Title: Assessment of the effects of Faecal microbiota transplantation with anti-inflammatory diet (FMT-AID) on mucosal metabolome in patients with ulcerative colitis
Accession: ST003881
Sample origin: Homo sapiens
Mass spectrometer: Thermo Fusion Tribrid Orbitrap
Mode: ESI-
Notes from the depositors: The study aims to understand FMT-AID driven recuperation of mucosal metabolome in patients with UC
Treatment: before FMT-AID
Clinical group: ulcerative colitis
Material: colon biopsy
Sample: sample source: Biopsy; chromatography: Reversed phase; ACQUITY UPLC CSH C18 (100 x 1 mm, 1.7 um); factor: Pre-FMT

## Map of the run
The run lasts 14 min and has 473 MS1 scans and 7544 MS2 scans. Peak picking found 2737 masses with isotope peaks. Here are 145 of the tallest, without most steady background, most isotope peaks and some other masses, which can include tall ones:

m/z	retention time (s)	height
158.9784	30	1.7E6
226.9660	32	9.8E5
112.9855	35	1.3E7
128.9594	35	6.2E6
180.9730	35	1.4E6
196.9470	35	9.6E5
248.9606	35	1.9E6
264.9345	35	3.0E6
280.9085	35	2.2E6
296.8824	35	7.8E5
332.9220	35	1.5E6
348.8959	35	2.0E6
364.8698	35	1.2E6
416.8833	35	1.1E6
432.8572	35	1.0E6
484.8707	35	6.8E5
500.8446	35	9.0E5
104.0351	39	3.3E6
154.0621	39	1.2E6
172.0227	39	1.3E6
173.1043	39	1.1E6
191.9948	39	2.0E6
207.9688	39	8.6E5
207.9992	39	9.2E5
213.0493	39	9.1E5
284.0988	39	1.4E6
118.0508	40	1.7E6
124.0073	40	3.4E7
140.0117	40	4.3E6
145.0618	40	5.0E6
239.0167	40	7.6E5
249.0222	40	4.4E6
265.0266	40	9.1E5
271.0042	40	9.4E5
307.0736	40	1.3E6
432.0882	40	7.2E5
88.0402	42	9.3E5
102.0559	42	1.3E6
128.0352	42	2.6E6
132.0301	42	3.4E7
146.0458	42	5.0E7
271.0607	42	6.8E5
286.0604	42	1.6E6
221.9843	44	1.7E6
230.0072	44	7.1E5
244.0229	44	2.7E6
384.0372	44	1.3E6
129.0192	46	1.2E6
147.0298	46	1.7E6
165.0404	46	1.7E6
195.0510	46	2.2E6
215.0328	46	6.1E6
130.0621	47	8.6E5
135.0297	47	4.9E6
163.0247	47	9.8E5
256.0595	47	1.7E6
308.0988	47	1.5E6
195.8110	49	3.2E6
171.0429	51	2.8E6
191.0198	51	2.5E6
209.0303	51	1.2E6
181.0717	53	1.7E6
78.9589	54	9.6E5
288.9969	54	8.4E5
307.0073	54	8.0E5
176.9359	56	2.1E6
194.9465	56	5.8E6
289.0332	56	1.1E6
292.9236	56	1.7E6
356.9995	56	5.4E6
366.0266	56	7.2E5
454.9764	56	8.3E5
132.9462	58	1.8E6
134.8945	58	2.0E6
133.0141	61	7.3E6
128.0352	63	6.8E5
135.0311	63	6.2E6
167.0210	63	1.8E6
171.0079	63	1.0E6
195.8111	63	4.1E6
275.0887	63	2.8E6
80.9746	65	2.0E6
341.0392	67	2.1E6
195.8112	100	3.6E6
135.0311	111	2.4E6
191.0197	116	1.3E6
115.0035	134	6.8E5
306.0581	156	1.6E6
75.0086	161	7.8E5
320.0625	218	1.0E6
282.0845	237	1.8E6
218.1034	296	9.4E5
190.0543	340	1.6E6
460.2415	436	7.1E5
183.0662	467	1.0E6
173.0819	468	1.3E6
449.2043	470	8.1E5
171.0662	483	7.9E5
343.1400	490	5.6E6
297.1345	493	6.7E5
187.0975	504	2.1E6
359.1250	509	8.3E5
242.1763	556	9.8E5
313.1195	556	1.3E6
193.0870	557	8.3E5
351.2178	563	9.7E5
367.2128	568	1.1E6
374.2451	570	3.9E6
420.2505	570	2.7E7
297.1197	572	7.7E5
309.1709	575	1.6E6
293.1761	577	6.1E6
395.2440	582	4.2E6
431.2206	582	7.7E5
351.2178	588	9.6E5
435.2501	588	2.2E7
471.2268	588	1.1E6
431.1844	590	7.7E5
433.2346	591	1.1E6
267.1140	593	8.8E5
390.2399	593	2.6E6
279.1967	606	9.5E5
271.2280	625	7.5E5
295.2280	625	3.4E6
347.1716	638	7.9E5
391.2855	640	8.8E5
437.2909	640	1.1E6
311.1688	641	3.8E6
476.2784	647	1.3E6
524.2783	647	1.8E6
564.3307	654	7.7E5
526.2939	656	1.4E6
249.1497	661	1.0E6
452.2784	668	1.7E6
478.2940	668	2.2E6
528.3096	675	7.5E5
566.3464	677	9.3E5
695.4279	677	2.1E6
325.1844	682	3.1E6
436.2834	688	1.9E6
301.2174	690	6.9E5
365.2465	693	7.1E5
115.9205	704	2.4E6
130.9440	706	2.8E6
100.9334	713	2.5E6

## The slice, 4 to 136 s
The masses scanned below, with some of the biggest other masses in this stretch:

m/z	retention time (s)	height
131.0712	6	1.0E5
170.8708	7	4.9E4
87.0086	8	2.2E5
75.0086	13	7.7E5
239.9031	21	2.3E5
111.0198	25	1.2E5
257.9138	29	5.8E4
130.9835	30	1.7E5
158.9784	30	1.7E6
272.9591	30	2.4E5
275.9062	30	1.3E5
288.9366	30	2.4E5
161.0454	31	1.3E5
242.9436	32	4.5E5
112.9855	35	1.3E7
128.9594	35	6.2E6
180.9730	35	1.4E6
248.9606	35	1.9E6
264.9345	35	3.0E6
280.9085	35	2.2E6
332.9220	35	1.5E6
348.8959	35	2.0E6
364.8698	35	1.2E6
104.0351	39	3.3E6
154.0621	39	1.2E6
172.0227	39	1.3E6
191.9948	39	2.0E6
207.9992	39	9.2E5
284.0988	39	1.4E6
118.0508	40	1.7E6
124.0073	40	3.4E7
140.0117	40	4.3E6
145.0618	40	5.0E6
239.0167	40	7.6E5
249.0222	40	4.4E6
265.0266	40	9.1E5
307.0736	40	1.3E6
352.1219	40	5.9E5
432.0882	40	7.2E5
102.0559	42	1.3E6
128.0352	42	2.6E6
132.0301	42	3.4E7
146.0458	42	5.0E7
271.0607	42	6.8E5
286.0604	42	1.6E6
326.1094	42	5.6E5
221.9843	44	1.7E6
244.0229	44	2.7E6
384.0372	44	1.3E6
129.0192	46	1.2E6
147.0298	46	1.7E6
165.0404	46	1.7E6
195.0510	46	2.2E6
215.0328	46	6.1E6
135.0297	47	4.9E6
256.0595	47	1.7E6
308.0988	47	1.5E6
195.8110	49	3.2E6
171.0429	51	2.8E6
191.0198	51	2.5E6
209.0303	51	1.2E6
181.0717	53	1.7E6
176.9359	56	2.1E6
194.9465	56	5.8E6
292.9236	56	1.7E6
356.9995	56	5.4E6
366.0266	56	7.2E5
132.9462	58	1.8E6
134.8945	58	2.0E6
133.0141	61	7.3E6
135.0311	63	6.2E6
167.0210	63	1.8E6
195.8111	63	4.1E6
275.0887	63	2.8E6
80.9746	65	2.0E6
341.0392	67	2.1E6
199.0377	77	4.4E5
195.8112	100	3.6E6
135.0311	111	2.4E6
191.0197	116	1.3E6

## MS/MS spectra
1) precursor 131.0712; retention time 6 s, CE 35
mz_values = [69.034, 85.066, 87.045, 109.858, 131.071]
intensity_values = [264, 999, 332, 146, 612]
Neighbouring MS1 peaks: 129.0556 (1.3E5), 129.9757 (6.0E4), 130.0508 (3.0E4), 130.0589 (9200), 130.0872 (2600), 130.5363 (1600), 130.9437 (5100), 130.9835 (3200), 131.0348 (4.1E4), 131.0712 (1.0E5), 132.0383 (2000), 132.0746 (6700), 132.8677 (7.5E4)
The ion is C6H11O3-.
Annotated peaks:
m/z 131.071 precursor
m/z 87.045 C4H7O2- (C2H4O lost)
m/z 85.066 C5H9O- (CH2O2 lost)
m/z 69.034 C4H5O- (C2H6O2 lost)

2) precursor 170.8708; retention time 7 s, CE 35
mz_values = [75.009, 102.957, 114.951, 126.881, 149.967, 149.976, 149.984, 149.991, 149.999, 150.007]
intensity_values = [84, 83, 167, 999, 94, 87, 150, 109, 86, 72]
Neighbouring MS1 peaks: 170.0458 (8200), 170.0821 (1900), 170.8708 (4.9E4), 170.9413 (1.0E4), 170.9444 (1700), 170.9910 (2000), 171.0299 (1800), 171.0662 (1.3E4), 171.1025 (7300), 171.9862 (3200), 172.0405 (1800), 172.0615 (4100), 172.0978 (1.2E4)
Mass differences fit CO2 to 126.881.

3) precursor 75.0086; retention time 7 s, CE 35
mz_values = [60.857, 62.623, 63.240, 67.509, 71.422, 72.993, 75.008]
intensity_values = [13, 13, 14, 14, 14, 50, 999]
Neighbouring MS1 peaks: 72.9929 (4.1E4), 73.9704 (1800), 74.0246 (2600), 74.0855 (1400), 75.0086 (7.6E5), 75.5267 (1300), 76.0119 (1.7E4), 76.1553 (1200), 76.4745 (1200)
The ion is C2H3O3-. This scan alone may not settle the call.

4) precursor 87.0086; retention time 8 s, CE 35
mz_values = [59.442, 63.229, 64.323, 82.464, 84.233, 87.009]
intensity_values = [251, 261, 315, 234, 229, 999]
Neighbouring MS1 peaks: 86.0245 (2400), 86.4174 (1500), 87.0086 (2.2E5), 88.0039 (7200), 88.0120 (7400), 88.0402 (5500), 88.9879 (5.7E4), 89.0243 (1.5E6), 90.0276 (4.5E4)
Ion formula probably C3H3O3-. Another ion of the same compound would help confirm this. Much of the strong signal is not assigned to this ion.

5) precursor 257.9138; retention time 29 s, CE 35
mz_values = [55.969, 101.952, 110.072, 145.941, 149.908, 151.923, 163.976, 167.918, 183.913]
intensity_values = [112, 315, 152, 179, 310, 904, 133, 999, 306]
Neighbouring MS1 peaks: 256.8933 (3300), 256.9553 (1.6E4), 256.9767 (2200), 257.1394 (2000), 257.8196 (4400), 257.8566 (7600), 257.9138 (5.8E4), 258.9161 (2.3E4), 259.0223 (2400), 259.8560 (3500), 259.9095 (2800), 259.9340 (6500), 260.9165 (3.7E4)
Likely inorganic or metal-containing ion.

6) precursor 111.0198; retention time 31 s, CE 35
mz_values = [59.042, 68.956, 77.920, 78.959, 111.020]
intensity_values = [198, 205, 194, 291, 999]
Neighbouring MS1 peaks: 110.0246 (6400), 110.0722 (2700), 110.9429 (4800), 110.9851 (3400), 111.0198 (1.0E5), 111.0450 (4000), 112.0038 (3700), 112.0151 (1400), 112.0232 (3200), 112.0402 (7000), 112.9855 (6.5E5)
Likely inorganic or metal-containing ion.

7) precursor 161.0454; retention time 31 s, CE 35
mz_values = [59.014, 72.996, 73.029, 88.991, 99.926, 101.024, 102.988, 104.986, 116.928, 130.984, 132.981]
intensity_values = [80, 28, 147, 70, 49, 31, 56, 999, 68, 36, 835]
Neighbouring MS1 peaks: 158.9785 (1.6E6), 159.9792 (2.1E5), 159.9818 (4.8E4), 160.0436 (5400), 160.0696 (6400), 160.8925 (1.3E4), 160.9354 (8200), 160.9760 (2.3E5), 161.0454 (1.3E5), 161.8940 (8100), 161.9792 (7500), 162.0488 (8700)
Likely inorganic or metal-containing ion. This scan alone may not settle the call. The spectrum may be mixed.

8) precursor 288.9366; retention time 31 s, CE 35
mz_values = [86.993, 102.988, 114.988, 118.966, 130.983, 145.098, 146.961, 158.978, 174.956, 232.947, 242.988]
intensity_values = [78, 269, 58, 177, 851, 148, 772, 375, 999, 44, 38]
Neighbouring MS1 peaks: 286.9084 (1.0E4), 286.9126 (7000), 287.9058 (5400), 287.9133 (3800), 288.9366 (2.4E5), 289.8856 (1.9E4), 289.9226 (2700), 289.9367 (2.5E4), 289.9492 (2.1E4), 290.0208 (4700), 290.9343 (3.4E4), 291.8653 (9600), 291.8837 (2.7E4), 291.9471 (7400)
Likely inorganic or metal-containing ion.

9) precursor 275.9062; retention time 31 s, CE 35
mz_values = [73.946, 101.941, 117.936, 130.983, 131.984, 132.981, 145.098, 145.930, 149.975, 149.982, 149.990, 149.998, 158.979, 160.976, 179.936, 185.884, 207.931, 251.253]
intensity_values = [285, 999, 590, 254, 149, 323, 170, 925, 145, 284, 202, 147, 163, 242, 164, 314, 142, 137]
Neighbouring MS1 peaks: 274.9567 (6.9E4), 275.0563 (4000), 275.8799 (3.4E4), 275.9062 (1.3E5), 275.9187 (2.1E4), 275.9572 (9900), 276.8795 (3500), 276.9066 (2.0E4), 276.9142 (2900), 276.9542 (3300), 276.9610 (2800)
Likely inorganic or metal-containing ion.

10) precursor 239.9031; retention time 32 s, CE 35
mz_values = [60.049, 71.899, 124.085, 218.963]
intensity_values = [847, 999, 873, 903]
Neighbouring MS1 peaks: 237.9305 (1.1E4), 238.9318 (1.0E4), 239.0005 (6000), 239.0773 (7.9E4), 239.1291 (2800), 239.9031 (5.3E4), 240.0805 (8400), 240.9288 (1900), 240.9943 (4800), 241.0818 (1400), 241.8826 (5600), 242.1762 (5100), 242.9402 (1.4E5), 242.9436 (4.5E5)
Likely iron adduct ion: FeC3H4O7S-. This scan alone may not settle the call.

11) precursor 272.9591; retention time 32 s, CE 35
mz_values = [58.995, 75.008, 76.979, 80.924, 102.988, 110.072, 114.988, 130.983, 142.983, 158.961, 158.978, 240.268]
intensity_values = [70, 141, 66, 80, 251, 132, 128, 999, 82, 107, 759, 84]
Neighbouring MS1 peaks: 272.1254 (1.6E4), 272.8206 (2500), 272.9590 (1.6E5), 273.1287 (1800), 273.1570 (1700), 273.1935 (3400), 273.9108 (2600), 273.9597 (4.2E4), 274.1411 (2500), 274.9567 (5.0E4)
Likely inorganic or metal-containing ion.

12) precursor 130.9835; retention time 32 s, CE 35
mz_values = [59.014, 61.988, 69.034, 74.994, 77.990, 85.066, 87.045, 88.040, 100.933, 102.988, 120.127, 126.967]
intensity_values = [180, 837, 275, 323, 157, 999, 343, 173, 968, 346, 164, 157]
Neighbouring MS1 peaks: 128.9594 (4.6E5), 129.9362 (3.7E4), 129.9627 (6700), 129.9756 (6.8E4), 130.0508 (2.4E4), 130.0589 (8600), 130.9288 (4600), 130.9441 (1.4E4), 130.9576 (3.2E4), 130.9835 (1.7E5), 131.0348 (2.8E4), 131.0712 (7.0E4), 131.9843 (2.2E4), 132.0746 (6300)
Mass differences fit CO to 102.988.

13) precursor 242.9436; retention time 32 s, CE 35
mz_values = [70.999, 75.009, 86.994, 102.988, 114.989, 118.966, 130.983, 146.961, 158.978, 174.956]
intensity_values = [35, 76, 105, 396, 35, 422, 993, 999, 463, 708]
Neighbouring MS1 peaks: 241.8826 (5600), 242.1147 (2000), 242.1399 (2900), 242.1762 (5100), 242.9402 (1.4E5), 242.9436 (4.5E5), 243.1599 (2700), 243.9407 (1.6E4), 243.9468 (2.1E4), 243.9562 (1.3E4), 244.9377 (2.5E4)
Likely inorganic or metal-containing ion.

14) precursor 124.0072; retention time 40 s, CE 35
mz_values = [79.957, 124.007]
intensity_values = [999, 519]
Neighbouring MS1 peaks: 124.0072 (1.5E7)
Taurine, NCCS(=O)(=O)O; C2H7NO3S, [M-H]-. No standard was run. Likely class: Organic sulfonic acids and derivatives.
Possible structures for C2H7NO3S [M-H]- (probability):
Taurine, NCCS(=O)(=O)O: 0.97
other: 0.03

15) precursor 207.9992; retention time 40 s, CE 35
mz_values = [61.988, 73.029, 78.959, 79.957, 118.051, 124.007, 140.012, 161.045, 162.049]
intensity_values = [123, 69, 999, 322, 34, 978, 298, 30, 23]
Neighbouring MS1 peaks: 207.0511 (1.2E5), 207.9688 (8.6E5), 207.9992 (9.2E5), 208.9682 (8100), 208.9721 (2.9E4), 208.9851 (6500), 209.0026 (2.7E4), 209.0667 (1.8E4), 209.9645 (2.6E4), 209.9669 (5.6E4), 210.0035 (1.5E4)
The ion is C3H8NNaO6P-. Another ion of the same compound would help confirm this.
Annotated peaks:
m/z 140.012 C2H7NO4P- (CHNaO2 lost)
m/z 78.959 O3P- (C3H8NNaO3 lost)
m/z 73.029 C3H5O2- (H3NNaO4P lost)

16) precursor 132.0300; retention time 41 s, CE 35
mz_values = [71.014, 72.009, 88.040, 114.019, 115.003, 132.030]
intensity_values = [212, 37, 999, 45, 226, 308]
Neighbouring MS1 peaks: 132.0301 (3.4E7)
The ion is C4H6NO4-. Likely class: Carboxylic acids and derivatives.
Annotated peaks:
m/z 132.030 precursor
m/z 115.003 C4H3O4- (NH3 lost)
m/z 114.019 C4H4NO3- (H2O lost)
m/z 88.040 C3H6NO2- (CO2 lost)
m/z 71.014 C3H3O2- (CH3NO2 lost)

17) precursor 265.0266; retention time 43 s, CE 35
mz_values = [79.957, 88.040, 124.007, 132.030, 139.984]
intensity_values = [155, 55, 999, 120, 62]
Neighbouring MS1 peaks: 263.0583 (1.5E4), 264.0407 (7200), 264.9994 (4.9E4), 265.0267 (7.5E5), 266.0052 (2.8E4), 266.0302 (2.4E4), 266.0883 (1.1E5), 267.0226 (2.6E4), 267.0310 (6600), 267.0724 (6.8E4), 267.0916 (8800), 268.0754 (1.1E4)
Mass differences fit C2H8NO4P to 124.007. Candidate ion formulas, none certain: C4H14N2O7PS-, score 0.35.

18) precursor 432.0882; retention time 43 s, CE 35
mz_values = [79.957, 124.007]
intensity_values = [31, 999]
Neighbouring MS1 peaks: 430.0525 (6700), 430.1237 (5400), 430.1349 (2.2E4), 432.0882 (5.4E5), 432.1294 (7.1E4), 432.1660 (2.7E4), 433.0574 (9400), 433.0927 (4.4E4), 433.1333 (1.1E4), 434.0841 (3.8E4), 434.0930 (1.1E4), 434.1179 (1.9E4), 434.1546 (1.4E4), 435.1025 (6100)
Candidate ion formulas, none certain: C19H18N3O7S-, score 0.11.

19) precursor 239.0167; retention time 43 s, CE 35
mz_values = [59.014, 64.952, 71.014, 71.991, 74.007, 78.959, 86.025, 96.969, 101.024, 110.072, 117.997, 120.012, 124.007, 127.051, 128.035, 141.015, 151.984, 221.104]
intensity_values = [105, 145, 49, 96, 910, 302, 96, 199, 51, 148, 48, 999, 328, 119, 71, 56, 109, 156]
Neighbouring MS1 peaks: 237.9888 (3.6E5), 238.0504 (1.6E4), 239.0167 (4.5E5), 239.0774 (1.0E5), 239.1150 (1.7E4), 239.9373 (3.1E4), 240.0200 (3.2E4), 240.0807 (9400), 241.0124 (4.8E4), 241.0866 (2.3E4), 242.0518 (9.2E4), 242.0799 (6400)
Formula C6H12N2O4S2, ion [M-H]-. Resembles Cystine (NC(CSSCC(N)C(=O)O)C(=O)O) but not peak for peak; possibly an isomer.
Annotated peaks:
m/z 151.984 C3H6NO2S2- (C3H5NO2 lost)
m/z 120.012 C3H6NO2S- (C3H5NO2S lost)
m/z 117.997 C3H4NO2S- (C3H7NO2S lost)
m/z 86.025 C3H4NO2- (C3H7NO2S2 lost)
m/z 74.007 C2H4NS- (C4H7NO4S lost)
m/z 71.991 C2H2NS- (C4H9NO4S lost)
m/z 64.952 HS2- (C6H10N2O4 lost)

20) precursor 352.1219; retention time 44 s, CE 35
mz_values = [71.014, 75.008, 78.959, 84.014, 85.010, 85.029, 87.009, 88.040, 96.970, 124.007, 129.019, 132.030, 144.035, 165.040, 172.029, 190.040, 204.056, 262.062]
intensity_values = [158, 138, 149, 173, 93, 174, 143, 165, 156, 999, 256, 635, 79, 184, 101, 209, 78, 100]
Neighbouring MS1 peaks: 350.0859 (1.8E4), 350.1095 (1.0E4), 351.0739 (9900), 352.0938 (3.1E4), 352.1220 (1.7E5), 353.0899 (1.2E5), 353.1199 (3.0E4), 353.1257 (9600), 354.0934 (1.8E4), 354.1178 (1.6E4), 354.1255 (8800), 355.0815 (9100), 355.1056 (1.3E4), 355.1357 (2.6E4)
Unassigned.

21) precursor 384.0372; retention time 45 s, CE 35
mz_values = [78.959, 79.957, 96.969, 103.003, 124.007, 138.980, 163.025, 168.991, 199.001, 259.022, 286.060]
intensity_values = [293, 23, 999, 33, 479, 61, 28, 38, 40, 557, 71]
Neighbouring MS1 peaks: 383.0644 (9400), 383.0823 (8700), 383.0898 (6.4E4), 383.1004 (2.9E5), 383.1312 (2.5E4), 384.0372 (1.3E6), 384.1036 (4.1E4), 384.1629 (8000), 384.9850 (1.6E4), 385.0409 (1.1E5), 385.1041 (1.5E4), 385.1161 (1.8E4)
Ion formula probably C8H19NO12PS-. Another ion of the same compound would help confirm this.
Annotated peaks:
m/z 286.060 C8H16NO8S- (H3PO4 lost)
m/z 259.022 C6H12O9P- (C2H7NO3S lost)
m/z 199.001 C4H8O7P- (C4H11NO5S lost)
m/z 138.980 C2H4O5P-
m/z 124.007 C2H6NO3S-
m/z 96.969 H2O4P-
m/z 78.959 O3P-

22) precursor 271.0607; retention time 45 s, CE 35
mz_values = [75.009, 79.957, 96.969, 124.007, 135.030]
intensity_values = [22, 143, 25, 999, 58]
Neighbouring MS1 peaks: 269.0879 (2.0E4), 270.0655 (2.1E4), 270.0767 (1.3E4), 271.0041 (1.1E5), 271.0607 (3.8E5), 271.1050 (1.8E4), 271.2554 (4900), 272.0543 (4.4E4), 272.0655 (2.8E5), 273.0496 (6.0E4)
Not annotated.

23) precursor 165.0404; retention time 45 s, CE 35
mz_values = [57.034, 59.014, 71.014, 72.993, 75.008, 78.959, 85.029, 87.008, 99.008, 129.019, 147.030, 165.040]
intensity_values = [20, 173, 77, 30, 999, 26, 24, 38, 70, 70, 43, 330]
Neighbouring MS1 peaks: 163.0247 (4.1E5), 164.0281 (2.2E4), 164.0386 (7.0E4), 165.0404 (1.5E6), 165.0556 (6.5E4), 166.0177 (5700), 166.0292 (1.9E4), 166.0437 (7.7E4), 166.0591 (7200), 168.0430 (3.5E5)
The ion is C5H9O6-.
Annotated peaks:
m/z 165.040 precursor
m/z 147.030 C5H7O5- (H2O lost)
m/z 129.019 C5H5O4- (2 H2O lost)
m/z 99.008 C4H3O3-
m/z 75.008 C2H3O3- (C3H6O3 lost)
m/z 71.014 C3H3O2- (C2H6O4 lost)
m/z 59.014 C2H3O2- (C3H6O4 lost)

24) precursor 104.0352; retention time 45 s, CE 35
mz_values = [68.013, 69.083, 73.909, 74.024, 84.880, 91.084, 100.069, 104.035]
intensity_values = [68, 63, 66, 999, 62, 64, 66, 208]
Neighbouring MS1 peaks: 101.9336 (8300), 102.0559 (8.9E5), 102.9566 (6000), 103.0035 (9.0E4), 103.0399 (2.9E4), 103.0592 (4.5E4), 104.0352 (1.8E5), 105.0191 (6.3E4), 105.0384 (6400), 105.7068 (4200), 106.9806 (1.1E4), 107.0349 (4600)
C3H6NO3-; most likely C3H7NO3 as [M-H]-. No structure assigned.
Annotated peaks:
m/z 104.035 precursor
m/z 74.024 C2H4NO2- (CH2O lost)
m/z 68.013 C3H2NO- (2 H2O lost)
Possible structures for C3H7NO3 [M-H]- (probability):
SERINE, NC(CO)C(=O)O: 0.35
other: 0.65

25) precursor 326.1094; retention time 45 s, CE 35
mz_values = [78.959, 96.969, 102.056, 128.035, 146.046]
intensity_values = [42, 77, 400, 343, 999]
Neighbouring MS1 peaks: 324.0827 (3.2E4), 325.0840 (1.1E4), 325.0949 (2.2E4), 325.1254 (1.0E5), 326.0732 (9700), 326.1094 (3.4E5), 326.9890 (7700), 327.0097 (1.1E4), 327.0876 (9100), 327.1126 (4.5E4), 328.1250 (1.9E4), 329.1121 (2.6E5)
Ion formula probably C11H20NO10-.
Annotated peaks:
m/z 146.046 C5H8NO4- (C6H12O6 lost)
m/z 128.035 C5H6NO3- (C6H14O7 lost)
m/z 102.056 C4H8NO2-

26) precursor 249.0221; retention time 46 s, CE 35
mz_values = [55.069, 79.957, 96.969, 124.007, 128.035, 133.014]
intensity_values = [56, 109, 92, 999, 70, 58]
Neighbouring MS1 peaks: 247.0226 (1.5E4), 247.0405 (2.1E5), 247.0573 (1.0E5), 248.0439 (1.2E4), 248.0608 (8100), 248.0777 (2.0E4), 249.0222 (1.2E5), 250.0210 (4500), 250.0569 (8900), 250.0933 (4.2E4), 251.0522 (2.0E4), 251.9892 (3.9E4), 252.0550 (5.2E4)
Appears at about the same time as scan 14, and the two masses fit one molecule, C2H7NO3S, as [M-H]- there and [2M-H]- here. That would make the ion C4H13N2O6S2-.
Annotated peaks:
m/z 133.014 C4H5O5-
m/z 124.007 C2H6NO3S- (C2H7NO3S lost)

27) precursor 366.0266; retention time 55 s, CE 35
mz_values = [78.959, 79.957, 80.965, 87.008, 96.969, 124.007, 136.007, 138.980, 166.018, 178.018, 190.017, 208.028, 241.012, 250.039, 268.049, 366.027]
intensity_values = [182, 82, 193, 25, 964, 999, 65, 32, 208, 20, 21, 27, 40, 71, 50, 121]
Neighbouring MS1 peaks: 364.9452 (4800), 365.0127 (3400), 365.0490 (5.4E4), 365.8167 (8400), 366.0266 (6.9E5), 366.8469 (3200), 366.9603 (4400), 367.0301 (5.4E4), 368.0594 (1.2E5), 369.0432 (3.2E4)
C8H17NO11PS-; most likely C8H18NO11PS as [M-H]-. No structure assigned.
Annotated peaks:
m/z 366.027 precursor
m/z 268.049 C8H14NO7S- (H3PO4 lost)
m/z 241.012 C6H10O8P- (C2H7NO3S lost)
m/z 166.018 C4H8NO4S-
m/z 136.007 C3H6NO3S-
m/z 124.007 C2H6NO3S-
m/z 96.969 H2O4P-
m/z 80.965 HO3S-
m/z 78.959 O3P-
Possible structures for C8H18NO11PS [M-H]- (probability):
O=C(CNCCS(=O)(=O)O)C(O)C(O)C(O)COP(=O)(O)O (in silico): 0.06
O=P(O)(O)OCC1OC(O)C(NCCS(=O)(=O)O)C(O)C1O (in silico): 0.05
O=P(O)(O)OCC1OC(O)(CNCCS(=O)(=O)O)C(O)C1O (in silico): 0.04
other: 0.85

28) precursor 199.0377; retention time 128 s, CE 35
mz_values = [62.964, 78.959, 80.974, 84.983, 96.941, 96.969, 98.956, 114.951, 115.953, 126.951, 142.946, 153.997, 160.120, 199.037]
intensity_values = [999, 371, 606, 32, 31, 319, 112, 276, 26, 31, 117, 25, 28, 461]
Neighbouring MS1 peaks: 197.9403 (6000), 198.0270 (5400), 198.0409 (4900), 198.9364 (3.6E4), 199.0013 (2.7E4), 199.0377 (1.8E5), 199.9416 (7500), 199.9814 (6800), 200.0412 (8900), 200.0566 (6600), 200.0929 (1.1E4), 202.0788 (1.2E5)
C5H12O6P-; most likely C5H13O6P as [M-H]-. No structure assigned.
Annotated peaks:
m/z 199.037 precursor
m/z 96.969 H2O4P- (C5H10O2 lost)
m/z 80.974 H2O3P- (C5H10O3 lost)
m/z 78.959 O3P- (C5H12O3 lost)
Possible structures for C5H13O6P [M-H]- (probability):
[(2R,3S)-2,3,4-trihydroxypentyl] dihydrogen phosphite, CC(O)C(O)C(O)COP(O)O: 0.10
OCC(CO)(CO)COP(O)O: 0.04
other: 0.86

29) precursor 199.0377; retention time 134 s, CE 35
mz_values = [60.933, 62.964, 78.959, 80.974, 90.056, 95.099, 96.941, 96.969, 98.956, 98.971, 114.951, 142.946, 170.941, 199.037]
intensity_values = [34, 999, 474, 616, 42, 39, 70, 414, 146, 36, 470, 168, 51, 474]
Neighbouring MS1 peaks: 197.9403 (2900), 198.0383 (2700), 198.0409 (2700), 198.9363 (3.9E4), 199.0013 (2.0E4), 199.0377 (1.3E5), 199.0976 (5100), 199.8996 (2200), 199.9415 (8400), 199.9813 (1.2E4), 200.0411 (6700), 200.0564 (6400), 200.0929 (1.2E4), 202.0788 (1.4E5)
C5H12O6P-; most likely C5H13O6P as [M-H]-. No structure assigned.
Annotated peaks:
m/z 199.037 precursor
m/z 96.969 H2O4P- (C5H10O2 lost)
m/z 80.974 H2O3P- (C5H10O3 lost)
m/z 78.959 O3P- (C5H12O3 lost)
Possible structures for C5H13O6P [M-H]- (probability):
[(2R,3S)-2,3,4-trihydroxypentyl] dihydrogen phosphite, CC(O)C(O)C(O)COP(O)O: 0.10
OCC(CO)(CO)COP(O)O: 0.04
other: 0.86

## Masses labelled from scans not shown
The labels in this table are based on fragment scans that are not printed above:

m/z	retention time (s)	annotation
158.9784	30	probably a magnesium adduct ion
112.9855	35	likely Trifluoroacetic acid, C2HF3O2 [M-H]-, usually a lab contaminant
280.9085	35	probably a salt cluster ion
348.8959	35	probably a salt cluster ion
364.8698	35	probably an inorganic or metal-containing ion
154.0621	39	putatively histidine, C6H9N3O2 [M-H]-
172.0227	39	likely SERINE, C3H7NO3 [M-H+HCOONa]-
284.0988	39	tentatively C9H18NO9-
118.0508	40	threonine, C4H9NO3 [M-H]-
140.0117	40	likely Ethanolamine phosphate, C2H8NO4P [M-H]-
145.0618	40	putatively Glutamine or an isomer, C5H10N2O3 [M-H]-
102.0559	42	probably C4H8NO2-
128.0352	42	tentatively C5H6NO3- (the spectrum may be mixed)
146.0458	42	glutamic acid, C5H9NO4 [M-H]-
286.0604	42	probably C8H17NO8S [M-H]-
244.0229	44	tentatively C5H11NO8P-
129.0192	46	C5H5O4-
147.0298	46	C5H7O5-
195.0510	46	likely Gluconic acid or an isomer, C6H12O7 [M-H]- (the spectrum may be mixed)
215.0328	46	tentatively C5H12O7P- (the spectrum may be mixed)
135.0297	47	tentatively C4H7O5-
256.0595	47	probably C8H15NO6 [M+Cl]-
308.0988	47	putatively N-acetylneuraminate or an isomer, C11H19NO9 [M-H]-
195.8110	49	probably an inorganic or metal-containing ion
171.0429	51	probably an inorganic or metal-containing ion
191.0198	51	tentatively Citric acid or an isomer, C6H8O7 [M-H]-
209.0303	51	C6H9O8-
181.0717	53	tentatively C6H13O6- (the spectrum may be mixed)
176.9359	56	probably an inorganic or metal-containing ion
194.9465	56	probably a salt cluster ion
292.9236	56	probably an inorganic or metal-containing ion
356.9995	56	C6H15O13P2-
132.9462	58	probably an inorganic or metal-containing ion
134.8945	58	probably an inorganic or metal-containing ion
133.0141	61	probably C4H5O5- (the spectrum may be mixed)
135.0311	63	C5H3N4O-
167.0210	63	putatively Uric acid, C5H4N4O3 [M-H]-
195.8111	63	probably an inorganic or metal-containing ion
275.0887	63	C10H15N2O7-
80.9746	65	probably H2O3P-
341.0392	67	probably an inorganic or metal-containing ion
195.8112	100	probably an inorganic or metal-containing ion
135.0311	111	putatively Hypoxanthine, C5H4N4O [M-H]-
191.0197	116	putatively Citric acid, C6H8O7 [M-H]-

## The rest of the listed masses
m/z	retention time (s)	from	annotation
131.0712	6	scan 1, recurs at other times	C6H11O3- (perhaps background, or a peak's tail)
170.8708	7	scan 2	unassigned
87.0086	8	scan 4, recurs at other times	tentatively C3H3O3- (the spectrum may be mixed) (perhaps background, or a peak's tail)
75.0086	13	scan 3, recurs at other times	probably C2H3O3- (perhaps background, or a peak's tail)
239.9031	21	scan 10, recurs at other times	probably an iron adduct ion (perhaps background, or a peak's tail)
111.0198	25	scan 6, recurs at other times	probably an inorganic or metal-containing ion (perhaps background, or a peak's tail)
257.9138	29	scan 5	probably an inorganic or metal-containing ion
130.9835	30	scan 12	unassigned
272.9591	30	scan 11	probably an inorganic or metal-containing ion
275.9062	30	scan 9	probably an inorganic or metal-containing ion
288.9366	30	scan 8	probably an inorganic or metal-containing ion
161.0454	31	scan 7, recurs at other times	probably an inorganic or metal-containing ion (perhaps background, or a peak's tail)
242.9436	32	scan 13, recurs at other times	probably an inorganic or metal-containing ion (perhaps background, or a peak's tail)
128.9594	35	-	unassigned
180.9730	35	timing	probably [M-H+HCOONa]- of the molecule that gives 112.9855 (likely Trifluoroacetic acid), usually a lab contaminant
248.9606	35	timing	probably [2M+Na-2H]- of the molecule that gives 112.9855 (likely Trifluoroacetic acid), usually a lab contaminant
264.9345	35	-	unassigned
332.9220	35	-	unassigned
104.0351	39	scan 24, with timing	probably [M-H]- of the molecule that gives 172.0227 (likely SERINE)
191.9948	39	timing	probably [M-H+HCOONa]- of the molecule that gives 124.0073 (Taurine)
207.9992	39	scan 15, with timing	probably [M-H+HCOONa]- of the molecule that gives 140.0117 (likely Ethanolamine phosphate)
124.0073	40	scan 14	Taurine, C2H7NO3S [M-H]-
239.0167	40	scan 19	tentatively Cystine or an isomer, C6H12N2O4S2 [M-H]-
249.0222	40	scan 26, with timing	probably [2M-H]- of the molecule that gives 124.0073 (Taurine)
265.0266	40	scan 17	unassigned
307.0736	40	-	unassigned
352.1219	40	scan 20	unassigned
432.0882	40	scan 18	unassigned
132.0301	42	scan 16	C4H6NO4-
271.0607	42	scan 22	unassigned
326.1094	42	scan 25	tentatively C11H20NO10-
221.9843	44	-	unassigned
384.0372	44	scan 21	tentatively C8H19NO12PS-
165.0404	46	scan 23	C5H9O6-
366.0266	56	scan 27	probably C8H18NO11PS [M-H]-
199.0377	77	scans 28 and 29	probably C5H13O6P [M-H]-

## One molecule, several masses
- At 35 s, 3 masses probably come from one molecule, likely Trifluoroacetic acid (C2HF3O2), usually a lab contaminant: 112.9855 [M-H]-, 180.9730 [M-H+HCOONa]- and 248.9606 [2M+Na-2H]-.
- At 39 s, 2 masses probably come from one molecule, likely SERINE (C3H7NO3): 172.0227 [M-H+HCOONa]- and 104.0351 [M-H]-.
- At 40 s, 3 masses probably come from one molecule, Taurine (C2H7NO3S): 124.0073 [M-H]-, 191.9948 [M-H+HCOONa]- and 249.0222 [2M-H]-.
- At 40 s, 2 masses probably come from one molecule, likely Ethanolamine phosphate (C2H8NO4P): 140.0117 [M-H]- and 207.9992 [M-H+HCOONa]-.